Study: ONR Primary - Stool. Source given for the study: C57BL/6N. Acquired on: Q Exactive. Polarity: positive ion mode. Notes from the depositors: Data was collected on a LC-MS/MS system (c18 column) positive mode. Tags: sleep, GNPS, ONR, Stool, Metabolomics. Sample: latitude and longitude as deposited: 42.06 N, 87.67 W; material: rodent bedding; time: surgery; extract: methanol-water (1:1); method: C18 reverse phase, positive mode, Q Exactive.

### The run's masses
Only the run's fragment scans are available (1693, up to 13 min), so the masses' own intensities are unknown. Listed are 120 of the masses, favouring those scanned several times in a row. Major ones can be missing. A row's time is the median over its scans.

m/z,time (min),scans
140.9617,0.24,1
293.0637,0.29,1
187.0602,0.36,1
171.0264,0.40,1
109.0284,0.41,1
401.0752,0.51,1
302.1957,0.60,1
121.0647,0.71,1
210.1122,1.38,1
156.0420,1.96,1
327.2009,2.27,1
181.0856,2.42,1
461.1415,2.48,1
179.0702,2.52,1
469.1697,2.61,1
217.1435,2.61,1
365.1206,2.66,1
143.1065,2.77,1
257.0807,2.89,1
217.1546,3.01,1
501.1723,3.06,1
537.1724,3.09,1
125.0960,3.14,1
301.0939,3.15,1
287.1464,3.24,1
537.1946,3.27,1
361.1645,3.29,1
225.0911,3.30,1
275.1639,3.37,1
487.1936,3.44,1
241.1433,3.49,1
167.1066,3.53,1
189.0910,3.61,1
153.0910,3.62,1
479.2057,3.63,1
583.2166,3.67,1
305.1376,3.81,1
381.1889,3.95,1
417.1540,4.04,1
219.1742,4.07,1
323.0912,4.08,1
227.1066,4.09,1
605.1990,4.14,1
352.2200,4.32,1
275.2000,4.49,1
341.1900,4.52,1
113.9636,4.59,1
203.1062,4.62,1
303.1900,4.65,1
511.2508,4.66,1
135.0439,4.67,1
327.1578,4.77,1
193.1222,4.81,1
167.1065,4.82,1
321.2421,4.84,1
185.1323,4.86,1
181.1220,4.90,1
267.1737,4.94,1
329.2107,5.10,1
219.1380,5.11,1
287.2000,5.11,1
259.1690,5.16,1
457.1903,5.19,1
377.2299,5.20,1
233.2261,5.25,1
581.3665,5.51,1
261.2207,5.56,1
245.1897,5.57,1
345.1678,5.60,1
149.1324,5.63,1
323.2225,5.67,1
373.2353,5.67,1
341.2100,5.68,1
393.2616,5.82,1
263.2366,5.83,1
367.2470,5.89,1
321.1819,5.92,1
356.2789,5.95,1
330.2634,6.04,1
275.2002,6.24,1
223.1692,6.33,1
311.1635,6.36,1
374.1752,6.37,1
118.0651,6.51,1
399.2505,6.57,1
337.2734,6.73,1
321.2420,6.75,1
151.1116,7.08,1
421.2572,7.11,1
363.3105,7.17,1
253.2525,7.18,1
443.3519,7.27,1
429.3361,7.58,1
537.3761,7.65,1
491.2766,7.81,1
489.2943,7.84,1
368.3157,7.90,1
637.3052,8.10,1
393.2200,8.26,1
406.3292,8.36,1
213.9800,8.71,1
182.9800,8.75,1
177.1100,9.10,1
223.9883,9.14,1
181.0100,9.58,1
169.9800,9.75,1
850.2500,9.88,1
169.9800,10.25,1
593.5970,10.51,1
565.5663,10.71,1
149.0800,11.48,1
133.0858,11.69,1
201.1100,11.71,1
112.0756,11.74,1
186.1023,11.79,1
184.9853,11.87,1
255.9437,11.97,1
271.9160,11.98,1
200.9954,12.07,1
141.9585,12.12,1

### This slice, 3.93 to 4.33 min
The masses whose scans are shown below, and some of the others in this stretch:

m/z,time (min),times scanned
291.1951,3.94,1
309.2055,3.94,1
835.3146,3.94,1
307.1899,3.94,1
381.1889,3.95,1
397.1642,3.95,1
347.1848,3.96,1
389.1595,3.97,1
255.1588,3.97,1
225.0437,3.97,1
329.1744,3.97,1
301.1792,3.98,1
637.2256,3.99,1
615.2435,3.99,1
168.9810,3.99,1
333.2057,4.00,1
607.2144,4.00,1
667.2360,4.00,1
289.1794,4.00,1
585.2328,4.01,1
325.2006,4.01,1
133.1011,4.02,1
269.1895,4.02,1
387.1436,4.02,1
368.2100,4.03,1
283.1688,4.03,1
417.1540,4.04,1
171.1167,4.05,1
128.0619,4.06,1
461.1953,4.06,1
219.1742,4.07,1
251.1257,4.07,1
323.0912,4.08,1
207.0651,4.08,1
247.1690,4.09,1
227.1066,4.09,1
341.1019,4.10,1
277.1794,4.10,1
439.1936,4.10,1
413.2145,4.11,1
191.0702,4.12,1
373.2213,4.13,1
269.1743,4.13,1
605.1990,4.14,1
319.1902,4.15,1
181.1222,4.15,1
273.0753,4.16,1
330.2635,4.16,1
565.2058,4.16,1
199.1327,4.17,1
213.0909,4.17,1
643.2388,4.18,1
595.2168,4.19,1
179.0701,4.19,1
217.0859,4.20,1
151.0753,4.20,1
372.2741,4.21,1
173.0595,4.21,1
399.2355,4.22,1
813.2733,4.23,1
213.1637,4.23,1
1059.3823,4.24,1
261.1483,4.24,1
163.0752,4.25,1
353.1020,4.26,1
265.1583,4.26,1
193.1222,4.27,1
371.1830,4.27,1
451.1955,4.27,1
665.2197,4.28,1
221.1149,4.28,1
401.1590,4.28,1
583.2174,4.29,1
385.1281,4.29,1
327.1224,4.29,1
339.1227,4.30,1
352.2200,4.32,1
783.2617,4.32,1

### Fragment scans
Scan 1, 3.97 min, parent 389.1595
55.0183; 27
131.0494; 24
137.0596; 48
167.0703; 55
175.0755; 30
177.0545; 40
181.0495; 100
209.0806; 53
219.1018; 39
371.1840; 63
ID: Likely formula C21H24O7 ([M+H]+, ion C21H25O7+). Class: Furanoid lignans.
Possible structures for C21H24O7 [M+H]+ (probability): 0.12 Medioresil, COc1cc(C2OCC3C(c4cc(OC)c(O)c(OC)c4)OCC23)ccc1O | 0.11 COc1cc(CC2COCC2C(=O)c2cc(OC)c(O)c(OC)c2)ccc1O (in silico) | 0.77 none of these
Annotated peaks: 55.0183 C3H3O+ | 131.0494 C9H7O+ | 137.0596 C8H9O2+ | 167.0703 C9H11O3+ | 175.0755 C11H11O2+ | 177.0545 C10H9O3+ | 181.0495 C9H9O4+ | 209.0806 C11H13O4+ (loss of C10H12O3) | 219.1018 C13H15O3+ (loss of C8H10O4)

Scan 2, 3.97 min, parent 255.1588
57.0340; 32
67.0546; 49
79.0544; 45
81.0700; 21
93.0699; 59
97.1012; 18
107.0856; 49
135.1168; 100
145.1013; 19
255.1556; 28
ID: Likely formula C14H22O4 ([M+H]+, ion C14H23O4+).
Annotated peaks: 57.0340 C3H5O+ (loss of C11H18O3) | 67.0546 C5H7+ (loss of C9H16O4) | 79.0544 C6H7+ (loss of C8H16O4) | 81.0700 C6H9+ (loss of C8H14O4) | 93.0699 C7H9+ (loss of C7H14O4) | 97.1012 C7H13+ (loss of C7H10O4) | 107.0856 C8H11+ (loss of C6H12O4) | 135.1168 C10H15+ (loss of C4H8O4) | 145.1013 C11H13+

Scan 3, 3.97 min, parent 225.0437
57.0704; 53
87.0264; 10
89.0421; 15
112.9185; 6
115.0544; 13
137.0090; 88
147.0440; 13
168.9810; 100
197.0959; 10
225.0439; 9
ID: Ion formula probably C8H17OS3+.
Possible structures for C8H16OS3 [M+H]+ (probability): 0.08 CC1(C)CS(=O)CC(C)(C)SS1 (in silico) | 0.05 Foetisulfide A, CCC(C)SSCC=C[S+](C)[O-] | 0.04 CC1(C)CS(=O)C(C)(C)CSS1 (in silico) | 0.03 CC1(C)CSSCC(C)(C)S1=O (in silico) | 0.80 none of these
Annotated peaks: 57.0704 C4H9+ (loss of C4H8OS3) | 87.0264 C4H7S+ (loss of C4H10OS2) | 89.0421 C4H9S+ (loss of C4H8OS2) | 137.0090 C4H9OS2+ (loss of C4H8S) | 168.9810 C4H9OS3+ (loss of C4H8) | 225.0439 precursor

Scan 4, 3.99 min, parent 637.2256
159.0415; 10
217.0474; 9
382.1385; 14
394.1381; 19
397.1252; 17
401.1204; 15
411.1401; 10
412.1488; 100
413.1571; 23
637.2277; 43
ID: Likely formula C32H38O12 ([M+Na]+, ion C32H38NaO12+).
Annotated peaks: 159.0415 C8H8NaO2+ | 217.0474 C10H10NaO4+ | 382.1385 C20H23NaO6+• | 394.1381 C21H23NaO6+• | 397.1252 C20H22NaO7+ | 401.1204 C19H22NaO8+ | 411.1401 C21H24NaO7+ | 412.1488 C21H25NaO7+• | 413.1571 C21H26NaO7+ | 637.2277 precursor

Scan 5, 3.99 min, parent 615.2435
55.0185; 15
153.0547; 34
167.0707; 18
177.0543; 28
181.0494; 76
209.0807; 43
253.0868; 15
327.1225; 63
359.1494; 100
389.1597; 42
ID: Elutes with scan 4, and the two masses fit one molecule, C32H38O12, as [M+Na]+ there and [M+H]+ here. The ion is then C32H39O12+.
Possible structures for C32H38O12 [M+H]+ (probability): 0.21 COc1cc(C(=O)C(CO)Oc2c(OC)cc(C3Oc4c(OC)cc(CCCO)cc4C3CO)cc2OC)cc(OC)c1O (in silico) | 0.79 none of these
Annotated peaks: 55.0185 C3H3O+ | 153.0547 C8H9O3+ | 167.0707 C9H11O3+ | 177.0543 C10H9O3+ | 181.0494 C9H9O4+ | 209.0807 C11H13O4+ | 253.0868 C16H13O3+ | 327.1225 C19H19O5+ | 359.1494 C20H23O6+ | 389.1597 C21H25O7+

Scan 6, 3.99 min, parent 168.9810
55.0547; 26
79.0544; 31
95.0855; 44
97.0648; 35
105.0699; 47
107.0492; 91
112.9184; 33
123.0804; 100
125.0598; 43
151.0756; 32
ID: Mass differences fit C4H8 to 112.9184.

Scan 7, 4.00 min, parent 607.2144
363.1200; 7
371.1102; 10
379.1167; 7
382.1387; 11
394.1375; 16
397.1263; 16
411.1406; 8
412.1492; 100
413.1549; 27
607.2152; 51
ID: Likely formula C31H36O11 ([M+Na]+, ion C31H36NaO11+). Class: 2-arylbenzofuran flavonoids.
Annotated peaks: 363.1200 C20H20NaO5+ | 371.1102 C18H20NaO7+ | 379.1167 C22H19O6+ | 382.1387 C20H23NaO6+• | 394.1375 C21H23NaO6+• | 397.1263 C20H22NaO7+ | 411.1406 C21H24NaO7+ (loss of C10H12O4) | 412.1492 C21H25NaO7+• | 607.2152 precursor

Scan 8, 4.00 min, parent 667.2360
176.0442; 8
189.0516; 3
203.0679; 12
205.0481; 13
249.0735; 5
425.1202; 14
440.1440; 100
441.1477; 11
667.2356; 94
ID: [M+Na]+ of C33H40O13; a weak lead is COc1cc(C(O)C(CO)Oc2c(OC)cc(C3OCC4C(c5cc(OC)c(O)c(OC)c5)OCC34)cc2OC)cc(OC)c1O or something close to it. Class: Furanoid lignans.
Possible structures for C33H40O13 [M+Na]+ (probability): 0.23 COc1cc(C(O)C(CO)Oc2c(OC)cc(C3OCC4C(c5cc(OC)c(O)c(OC)c5)OCC34)cc2OC)cc(OC)c1O | 0.13 COc1cc(C2OCC3C(c4cc(OC)c(OC(CO)C(O)c5ccc(OC)c(O)c5OC)c(OC)c4)OCC23)cc(OC)c1O | 0.64 none of these
Annotated peaks: 203.0679 C10H12NaO3+ | 205.0481 C9H10NaO4+ | 249.0735 C11H14NaO5+ | 425.1202 C21H22NaO8+ | 440.1440 C22H25NaO8+• | 667.2356 precursor

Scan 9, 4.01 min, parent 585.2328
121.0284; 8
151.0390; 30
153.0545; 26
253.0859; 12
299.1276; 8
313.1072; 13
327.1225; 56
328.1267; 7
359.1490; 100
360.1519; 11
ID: Appears at about the same time as scan 7, and together they fit one molecule, C31H36O11, as [M+Na]+ there and [M+H]+ here. That would make the ion C31H37O11+.
Possible structures for C31H36O11 [M+H]+ (probability): 0.17 COc1cc(C(=O)C(CO)Oc2c(OC)cc(C3Oc4c(OC)cc(CCCO)cc4C3CO)cc2OC)ccc1O (in silico) | 0.03 COC1=CC2(C=C(OC)C1=O)C(CO)C(c1ccc(O)c(OC)c1)OC2C(CO)Oc1ccc(C=CCO)cc1OC | 0.80 none of these
Annotated peaks: 121.0284 C7H5O2+ | 151.0390 C8H7O3+ | 153.0545 C8H9O3+ | 253.0859 C16H13O3+ | 299.1276 C18H19O4+ | 313.1072 C18H17O5+ | 327.1225 C19H19O5+ | 359.1490 C20H23O6+

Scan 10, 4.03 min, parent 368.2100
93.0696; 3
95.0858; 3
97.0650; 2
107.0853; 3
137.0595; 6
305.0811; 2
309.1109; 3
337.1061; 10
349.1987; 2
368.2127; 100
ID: By mass alone: 107.0853 C8H11+, 97.0650 C6H9O+, 95.0858 C7H11+, 93.0696 C7H9+.

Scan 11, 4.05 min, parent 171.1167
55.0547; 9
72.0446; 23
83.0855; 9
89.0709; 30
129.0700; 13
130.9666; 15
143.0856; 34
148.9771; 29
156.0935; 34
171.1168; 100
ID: Ion formula probably C13H15+. May be an in-source fragment.

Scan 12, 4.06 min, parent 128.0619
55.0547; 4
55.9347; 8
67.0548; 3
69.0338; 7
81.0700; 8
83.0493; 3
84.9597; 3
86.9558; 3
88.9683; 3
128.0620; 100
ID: Reads as inorganic or metal-containing ion. A better scan would help confirm this.

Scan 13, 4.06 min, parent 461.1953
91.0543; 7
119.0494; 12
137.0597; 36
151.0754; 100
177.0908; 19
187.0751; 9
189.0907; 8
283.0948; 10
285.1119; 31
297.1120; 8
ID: Tentative formulas, best first: C28H29O6+, score 0.86; C20H33N2O8S+, score 0.10. Assuming C28H29O6+: peaks explained: 297.1120 C18H17O4+, 285.1119 C17H17O4+, 189.0907 C12H13O2+, 187.0751 C12H11O2+, 177.0908 C11H13O2+, 151.0754 C9H11O2+, 137.0597 C8H9O2+, 119.0494 C8H7O+, 91.0543 C7H7+.

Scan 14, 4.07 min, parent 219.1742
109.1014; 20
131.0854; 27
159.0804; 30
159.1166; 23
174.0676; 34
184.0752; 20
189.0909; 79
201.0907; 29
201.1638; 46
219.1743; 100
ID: Composition C15H23O+; not identified further.

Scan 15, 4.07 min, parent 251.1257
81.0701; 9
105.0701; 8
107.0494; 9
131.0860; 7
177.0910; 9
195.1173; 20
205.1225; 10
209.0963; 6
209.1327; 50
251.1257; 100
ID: Composition C12H20NaO4+; not identified further. A better scan would help confirm this.

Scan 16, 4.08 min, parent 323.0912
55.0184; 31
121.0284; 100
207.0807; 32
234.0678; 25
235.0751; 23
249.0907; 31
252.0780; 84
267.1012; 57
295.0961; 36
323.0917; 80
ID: Composition C19H15O5+; not identified further.
Annotated peaks: 55.0184 C3H3O+ | 121.0284 C7H5O2+ | 207.0807 C15H11O+ (loss of C4H4O4) | 234.0678 C16H10O2+• | 235.0751 C16H11O2+ (loss of C3H4O3) | 249.0907 C17H13O2+ (loss of C2H2O3) | 252.0780 C16H12O3+• | 267.1012 C17H15O3+ (loss of C2O2) | 295.0961 C18H15O4+ (loss of CO) | 323.0917 precursor

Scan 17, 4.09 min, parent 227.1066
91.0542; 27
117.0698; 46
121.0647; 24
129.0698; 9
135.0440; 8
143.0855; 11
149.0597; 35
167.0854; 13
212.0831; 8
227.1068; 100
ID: Tentatively Pinosylvin methyl ether, COc1cc(O)cc(C=Cc2ccccc2)c1 (C15H14O2, [M+H]+). Class: Stilbenes.
Possible structures for C15H14O2 [M+H]+ (probability): 0.65 Pinosylvin methyl ether, COc1cc(O)cc(C=Cc2ccccc2)c1 | 0.04 C=C1C(OC)=CC(=O)C1C=Cc1ccccc1 | 0.03 5-methoxy-2-[(E)-2-phenylethenyl]phenol, COc1ccc(C=Cc2ccccc2)c(O)c1 | 0.28 none of these
Annotated peaks: 91.0542 C7H7+ (loss of C8H8O2) | 117.0698 C9H9+ (loss of C6H6O2) | 121.0647 C8H9O+ (loss of C7H6O) | 129.0698 C10H9+ (loss of C5H6O2) | 135.0440 C8H7O2+ (loss of C7H8) | 143.0855 C11H11+ (loss of C4H4O2) | 149.0597 C9H9O2+ (loss of C6H6) | 167.0854 C13H11+ (loss of C2H4O2) | 212.0831 C14H12O2+• | 227.1068 precursor

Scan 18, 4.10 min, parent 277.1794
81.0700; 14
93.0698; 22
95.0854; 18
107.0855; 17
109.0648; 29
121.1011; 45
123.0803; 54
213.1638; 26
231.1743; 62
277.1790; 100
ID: Composition C17H25O3+; not identified further.
Possible structures for C17H24O3 [M+H]+ (probability): 0.44 13-Keto-8(14)-Podocarpen-18-oic acid, CC1(C(=O)O)CCCC2(C)C3CCC(=O)C=C3CCC12 | 0.56 none of these
Annotated peaks: 81.0700 C6H9+ (loss of C11H16O3) | 93.0698 C7H9+ (loss of C10H16O3) | 95.0854 C7H11+ (loss of C10H14O3) | 107.0855 C8H11+ (loss of C9H14O3) | 109.0648 C7H9O+ (loss of C10H16O2) | 121.1011 C9H13+ (loss of C8H12O3) | 123.0803 C8H11O+ (loss of C9H14O2) | 213.1638 C16H21+ (loss of CH2O2 + H2O) | 231.1743 C16H23O+ (loss of CH2O2) | 277.1790 precursor

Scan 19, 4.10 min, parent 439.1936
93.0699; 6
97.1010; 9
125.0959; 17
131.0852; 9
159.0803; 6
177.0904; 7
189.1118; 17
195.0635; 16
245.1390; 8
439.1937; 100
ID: By mass alone: 131.0852 C10H11+, 125.0959 C8H13O+, 97.1010 C7H13+, 93.0699 C7H9+.

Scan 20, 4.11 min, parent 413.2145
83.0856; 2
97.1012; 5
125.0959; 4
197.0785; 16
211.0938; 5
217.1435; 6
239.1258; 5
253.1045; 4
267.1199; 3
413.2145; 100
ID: Likely formula C19H34O8 ([M+Na]+, ion C19H34NaO8+).
Annotated peaks: 83.0856 C6H11+ | 97.1012 C7H13+ | 125.0959 C8H13O+ | 197.0785 C8H14NaO4+ | 211.0938 C9H16NaO4+ | 217.1435 C11H21O4+ (loss of C8H13NaO4) | 239.1258 C11H20NaO4+ (loss of C8H14O4) | 253.1045 C11H18NaO5+ (loss of C8H16O3) | 267.1199 C12H20NaO5+ (loss of C7H14O3) | 413.2145 precursor

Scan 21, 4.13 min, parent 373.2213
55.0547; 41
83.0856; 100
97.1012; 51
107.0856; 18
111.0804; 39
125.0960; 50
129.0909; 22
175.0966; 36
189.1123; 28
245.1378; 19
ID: Ion formula probably C19H33O7+.
Annotated peaks: 55.0547 C4H7+ | 83.0856 C6H11+ | 97.1012 C7H13+ | 107.0856 C8H11+ | 111.0804 C7H11O+ | 125.0960 C8H13O+ | 129.0909 C7H13O2+ | 175.0966 C8H15O4+ (loss of C11H18O3) | 189.1123 C9H17O4+ (loss of C10H16O3) | 245.1378 C12H21O5+ (loss of C7H12O2)

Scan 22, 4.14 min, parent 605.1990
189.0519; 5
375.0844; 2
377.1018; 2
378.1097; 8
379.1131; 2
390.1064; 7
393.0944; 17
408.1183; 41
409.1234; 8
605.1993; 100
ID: Likely formula C31H34O11 ([M+Na]+, ion C31H34NaO11+). Class: 2-arylbenzofuran flavonoids.
Possible structures for C31H34O11 [M+Na]+ (probability): 0.48 buddlenol A, COc1cc(C(O)C(CO)Oc2c(OC)cc(C3Oc4c(OC)cc(C=CC=O)cc4C3CO)cc2OC)ccc1O | 0.52 none of these
Annotated peaks: 189.0519 C9H10NaO3+ | 375.0844 C20H16NaO6+ | 377.1018 C22H17O6+ | 378.1097 C22H18O6+• | 390.1064 C21H19NaO6+• | 393.0944 C20H18NaO7+ | 408.1183 C21H21NaO7+• | 605.1993 precursor

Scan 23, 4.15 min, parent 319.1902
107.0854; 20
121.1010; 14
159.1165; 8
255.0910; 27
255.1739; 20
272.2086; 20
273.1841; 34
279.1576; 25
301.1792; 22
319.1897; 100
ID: Likely formula C19H26O4 ([M+H]+, ion C19H27O4+).
Possible structures for C19H26O4 [M+H]+ (probability): 0.06 CC1CCC2C(C)CC3C4C(C)(C)OC(=O)C4(C)C(=O)C23C1=O | 0.04 elisabanolide, CC1CCC2C(C)C3CC2(C1=O)C(=O)C1(C)C(=O)OC(C)(C)C31 | 0.90 none of these
Annotated peaks: 107.0854 C8H11+ | 121.1010 C9H13+ (loss of C10H14O4) | 159.1165 C12H15+ (loss of C7H12O4) | 255.1739 C18H23O+ (loss of CH2O2 + H2O) | 273.1841 C18H25O2+ (loss of CH2O2) | 301.1792 C19H25O3+ (loss of H2O) | 319.1897 precursor

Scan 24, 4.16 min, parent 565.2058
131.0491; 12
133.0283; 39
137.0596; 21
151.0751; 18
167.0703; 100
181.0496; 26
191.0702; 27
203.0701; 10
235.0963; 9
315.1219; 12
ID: Composition C31H33O10+; not identified further.
Annotated peaks: 131.0491 C9H7O+ | 133.0283 C8H5O2+ | 137.0596 C8H9O2+ | 151.0751 C9H11O2+ | 167.0703 C9H11O3+ | 181.0496 C9H9O4+ | 191.0702 C11H11O3+ | 203.0701 C12H11O3+ | 235.0963 C13H15O4+ | 315.1219 C18H19O5+

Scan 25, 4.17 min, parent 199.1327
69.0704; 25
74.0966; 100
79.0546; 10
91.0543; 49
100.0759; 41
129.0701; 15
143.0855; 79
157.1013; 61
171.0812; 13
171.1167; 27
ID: Composition C11H19O3+; not identified further. Another ion of the same compound would help confirm this.

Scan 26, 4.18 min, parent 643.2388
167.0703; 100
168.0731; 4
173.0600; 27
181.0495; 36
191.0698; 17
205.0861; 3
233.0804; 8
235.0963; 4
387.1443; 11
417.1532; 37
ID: Likely formula C33H38O13 ([M+H]+, ion C33H39O13+). Class: Furanoid lignans.
Annotated peaks: 167.0703 C9H11O3+ | 173.0600 C11H9O2+ | 181.0495 C9H9O4+ | 191.0698 C11H11O3+ | 233.0804 C13H13O4+ | 387.1443 C21H23O7+ | 417.1532 C22H25O8+

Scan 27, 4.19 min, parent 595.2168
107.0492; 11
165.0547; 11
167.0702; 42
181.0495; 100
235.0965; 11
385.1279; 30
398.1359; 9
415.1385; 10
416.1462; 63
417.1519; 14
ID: Ion formula probably C32H35O11+. Another ion of the same compound would help confirm this.
Annotated peaks: 107.0492 C7H7O+ | 165.0547 C9H9O3+ | 167.0702 C9H11O3+ | 181.0495 C9H9O4+ | 235.0965 C13H15O4+ | 385.1279 C21H21O7+ | 415.1385 C22H23O8+ (loss of C10H12O3) | 416.1462 C22H24O8+•

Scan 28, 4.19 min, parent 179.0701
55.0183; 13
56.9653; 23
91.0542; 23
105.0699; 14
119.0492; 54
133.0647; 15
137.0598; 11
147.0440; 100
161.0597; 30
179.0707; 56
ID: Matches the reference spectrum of Coniferyl aldehyde. Formula C10H10O3, ion [M+H]+, structure COc1cc(C=CC=O)ccc1O. Class: Phenols.
Annotated peaks: 55.0183 C3H3O+ (loss of C7H8O2) | 91.0542 C7H7+ benzyl/tropylium | 105.0699 C8H9+ (loss of C2H2O3) | 119.0492 C8H7O+ (loss of C2H4O2) | 133.0647 C9H9O+ (loss of CH2O2) | 137.0598 C8H9O2+ (loss of C2H2O) | 147.0440 C9H7O2+ coumaroyl acylium | 161.0597 C10H9O2+ (loss of H2O) | 179.0707 precursor

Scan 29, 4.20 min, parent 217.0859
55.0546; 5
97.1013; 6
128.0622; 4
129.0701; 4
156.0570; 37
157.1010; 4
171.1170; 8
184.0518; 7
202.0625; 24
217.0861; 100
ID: Composition C13H13O3+; not identified further.
Annotated peaks: 55.0546 C4H7+ (loss of C9H6O3) | 128.0622 C10H8+• | 129.0701 C10H9+ (loss of C3H4O3) | 156.0570 C11H8O+• | 184.0518 C12H8O2+• | 202.0625 C12H10O3+• | 217.0861 precursor

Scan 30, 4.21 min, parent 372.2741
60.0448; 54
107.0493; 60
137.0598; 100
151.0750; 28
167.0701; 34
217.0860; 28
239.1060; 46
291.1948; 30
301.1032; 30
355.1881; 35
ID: Composition C20H38NO5+; not identified further.
Annotated peaks: 107.0493 C7H7O+ | 137.0598 C8H9O2+ | 151.0750 C9H11O2+ | 167.0701 C9H11O3+ | 291.1948 C18H27O3+

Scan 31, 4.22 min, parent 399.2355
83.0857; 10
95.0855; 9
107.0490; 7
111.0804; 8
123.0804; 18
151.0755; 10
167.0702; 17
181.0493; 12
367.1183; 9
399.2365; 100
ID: By mass alone: 151.0755 C9H11O2+, 123.0804 C8H11O+, 111.0804 C7H11O+, 107.0490 C7H7O+, 95.0855 C7H11+, 83.0857 C6H11+.

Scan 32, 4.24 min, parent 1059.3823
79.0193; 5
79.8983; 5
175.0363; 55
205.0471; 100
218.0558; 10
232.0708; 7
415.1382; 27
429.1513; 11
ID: Ion formula probably C53H64NaO21+.
Annotated peaks: 175.0363 C8H8NaO3+ | 205.0471 C9H10NaO4+ | 218.0558 C10H11NaO4+• | 415.1382 C22H23O8+ | 429.1513 C21H26NaO8+

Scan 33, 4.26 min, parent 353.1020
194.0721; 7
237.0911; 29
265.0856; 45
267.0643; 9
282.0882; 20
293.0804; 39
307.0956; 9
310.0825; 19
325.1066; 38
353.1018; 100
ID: Composition C20H17O6+; not identified further.
Annotated peaks: 194.0721 C14H10O+• | 237.0911 C16H13O2+ (loss of C4H4O4) | 265.0856 C17H13O3+ (loss of C3H4O3) | 267.0643 C16H11O4+ (loss of C4H6O2) | 282.0882 C17H14O4+• | 293.0804 C18H13O4+ (loss of C2H4O2) | 307.0956 C19H15O4+ (loss of CH2O2) | 310.0825 C18H14O5+• | 325.1066 C19H17O5+ (loss of CO) | 353.1018 precursor

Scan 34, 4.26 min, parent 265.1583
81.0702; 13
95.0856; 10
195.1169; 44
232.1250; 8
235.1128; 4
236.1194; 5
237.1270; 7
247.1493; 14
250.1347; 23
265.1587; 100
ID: Composition C19H21O+; not identified further.
Annotated peaks: 81.0702 C6H9+ (loss of C13H12O) | 95.0856 C7H11+ (loss of C12H10O) | 195.1169 C15H15+ (loss of C4H6O) | 232.1250 C18H16+• | 236.1194 C17H16O+• | 237.1270 C17H17O+ (loss of C2H4) | 250.1347 C18H18O+• | 265.1587 precursor

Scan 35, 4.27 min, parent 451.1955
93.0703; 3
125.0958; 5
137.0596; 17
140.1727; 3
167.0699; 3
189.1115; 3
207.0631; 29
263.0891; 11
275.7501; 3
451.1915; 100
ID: By mass alone: 125.0958 C8H13O+, 93.0703 C7H9+.

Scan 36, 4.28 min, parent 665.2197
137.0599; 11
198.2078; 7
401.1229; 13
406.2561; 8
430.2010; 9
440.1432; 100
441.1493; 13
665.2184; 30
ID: Likely formula C33H38O13 ([M+Na]+, ion C33H38NaO13+). Class: Furanoid lignans.
Possible structures for C33H38O13 [M+Na]+ (probability): 0.23 HDPP-syringaresinol, COc1cc(C(=O)C(CO)Oc2c(OC)cc(C3OCC4C(c5cc(OC)c(O)c(OC)c5)OCC34)cc2OC)cc(OC)c1O (in silico) | 0.77 none of these
Annotated peaks: 137.0599 C8H9O2+ | 401.1229 C21H21O8+ | 440.1432 C22H25NaO8+• | 665.2184 precursor

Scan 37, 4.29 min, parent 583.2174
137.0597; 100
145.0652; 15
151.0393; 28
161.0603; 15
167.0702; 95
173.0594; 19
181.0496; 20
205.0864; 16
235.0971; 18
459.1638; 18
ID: Likely formula C31H34O11 ([M+H]+, ion C31H35O11+).
Annotated peaks: 137.0597 C8H9O2+ | 145.0652 C10H9O+ | 151.0393 C8H7O3+ | 161.0603 C10H9O2+ | 167.0702 C9H11O3+ | 173.0594 C11H9O2+ | 181.0496 C9H9O4+ | 205.0864 C12H13O3+ | 235.0971 C13H15O4+ | 459.1638 C24H27O9+ (loss of C7H8O2)

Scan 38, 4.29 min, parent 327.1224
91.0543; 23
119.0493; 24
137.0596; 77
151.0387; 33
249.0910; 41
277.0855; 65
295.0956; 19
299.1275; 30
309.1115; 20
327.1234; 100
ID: Composition C19H19O5+; not identified further.
Annotated peaks: 91.0543 C7H7+ | 119.0493 C8H7O+ | 137.0596 C8H9O2+ (loss of C11H10O3) | 151.0387 C8H7O3+ (loss of C11H12O2) | 249.0910 C17H13O2+ (loss of C2H6O3) | 277.0855 C18H13O3+ | 295.0956 C18H15O4+ (loss of CH4O) | 299.1275 C18H19O4+ (loss of CO) | 309.1115 C19H17O4+ (loss of H2O) | 327.1234 precursor

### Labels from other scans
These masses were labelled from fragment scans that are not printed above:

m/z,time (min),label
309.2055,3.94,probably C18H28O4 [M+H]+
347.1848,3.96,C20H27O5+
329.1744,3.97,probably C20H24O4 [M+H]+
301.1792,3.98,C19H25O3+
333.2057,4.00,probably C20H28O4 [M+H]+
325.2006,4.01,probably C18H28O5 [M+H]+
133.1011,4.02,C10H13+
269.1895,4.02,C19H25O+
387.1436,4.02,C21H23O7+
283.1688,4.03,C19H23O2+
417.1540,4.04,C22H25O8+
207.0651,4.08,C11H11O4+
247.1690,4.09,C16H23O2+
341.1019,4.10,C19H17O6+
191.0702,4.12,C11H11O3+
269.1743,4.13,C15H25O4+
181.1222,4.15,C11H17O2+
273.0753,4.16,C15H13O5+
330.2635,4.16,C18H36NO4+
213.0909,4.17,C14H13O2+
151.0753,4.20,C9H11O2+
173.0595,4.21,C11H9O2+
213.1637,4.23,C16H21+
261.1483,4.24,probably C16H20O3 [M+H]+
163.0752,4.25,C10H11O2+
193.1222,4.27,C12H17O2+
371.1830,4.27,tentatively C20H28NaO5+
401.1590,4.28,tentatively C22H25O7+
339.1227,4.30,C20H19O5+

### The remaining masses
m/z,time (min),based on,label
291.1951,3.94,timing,probably [M+H-H2O]+ of the molecule that gives 309.2055 (C18H28O4)
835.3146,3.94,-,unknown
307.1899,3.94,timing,probably [M+H-H2O]+ of the molecule that gives 325.2006 (C18H28O5)
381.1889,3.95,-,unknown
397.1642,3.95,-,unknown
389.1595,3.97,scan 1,probably C21H24O7 [M+H]+
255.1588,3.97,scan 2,probably C14H22O4 [M+H]+
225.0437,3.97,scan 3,tentatively C8H17OS3+
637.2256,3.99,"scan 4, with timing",probably [M+Na]+ of the molecule that gives 615.2435 (C32H38O12)
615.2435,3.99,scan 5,probably C32H38O12 [M+H]+
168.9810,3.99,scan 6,unknown
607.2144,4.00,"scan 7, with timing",probably [M+Na]+ of the molecule that gives 585.2328 (C31H36O11)
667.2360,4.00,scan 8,"tentatively COc1cc(C(O)C(CO)Oc2c(OC)cc(C3OCC4C(c5cc(OC)c(O)c(OC)c5)OCC34)cc2OC)cc(OC)c1O or an isomer, C33H40O13 [M+Na]+"
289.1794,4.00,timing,probably [M+H-2H2O]+ of the molecule that gives 325.2006 (C18H28O5)
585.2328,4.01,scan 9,probably C31H36O11 [M+H]+
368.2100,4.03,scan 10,unknown
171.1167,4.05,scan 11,tentatively C13H15+
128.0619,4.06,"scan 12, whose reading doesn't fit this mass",unknown
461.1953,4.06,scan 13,unknown
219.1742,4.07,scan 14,probably C15H23O+
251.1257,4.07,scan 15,probably C12H20NaO4+
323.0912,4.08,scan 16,C19H15O5+
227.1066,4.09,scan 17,"tentatively Pinosylvin methyl ether, C15H14O2 [M+H]+"
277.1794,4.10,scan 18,C17H25O3+
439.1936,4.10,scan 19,unknown
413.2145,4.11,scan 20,probably C19H34O8 [M+Na]+
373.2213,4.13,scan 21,tentatively C19H33O7+
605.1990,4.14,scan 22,probably C31H34O11 [M+Na]+
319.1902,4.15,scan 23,probably C19H26O4 [M+H]+
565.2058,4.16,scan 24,C31H33O10+
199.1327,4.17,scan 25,probably C11H19O3+
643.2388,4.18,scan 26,probably C33H38O13 [M+H]+
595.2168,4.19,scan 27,tentatively C32H35O11+
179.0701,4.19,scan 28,"putatively Coniferyl aldehyde, C10H10O3 [M+H]+"
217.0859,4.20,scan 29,C13H13O3+
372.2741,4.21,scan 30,C20H38NO5+
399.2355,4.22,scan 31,unknown
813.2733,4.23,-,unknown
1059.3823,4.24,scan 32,tentatively C53H64NaO21+
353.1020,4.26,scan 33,C20H17O6+
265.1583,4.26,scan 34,C19H21O+
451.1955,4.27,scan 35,unknown
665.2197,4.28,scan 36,probably C33H38O13 [M+Na]+
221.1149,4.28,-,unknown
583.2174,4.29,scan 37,probably C31H34O11 [M+H]+
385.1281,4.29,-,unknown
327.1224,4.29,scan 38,C19H19O5+
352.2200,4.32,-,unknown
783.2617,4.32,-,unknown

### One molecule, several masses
- At 3.94 min, 2 masses probably come from one molecule, C18H28O4: 309.2055 [M+H]+ and 291.1951 [M+H-H2O]+.
- At 3.99 min, 2 masses probably come from one molecule, C32H38O12: 615.2435 [M+H]+ and 637.2256 [M+Na]+.
- At 4.01 min, 2 masses probably come from one molecule, C31H36O11: 585.2328 [M+H]+ and 607.2144 [M+Na]+.
- At 4.01 min, 3 masses probably come from one molecule, C18H28O5: 325.2006 [M+H]+, 307.1899 [M+H-H2O]+ and 289.1794 [M+H-2H2O]+.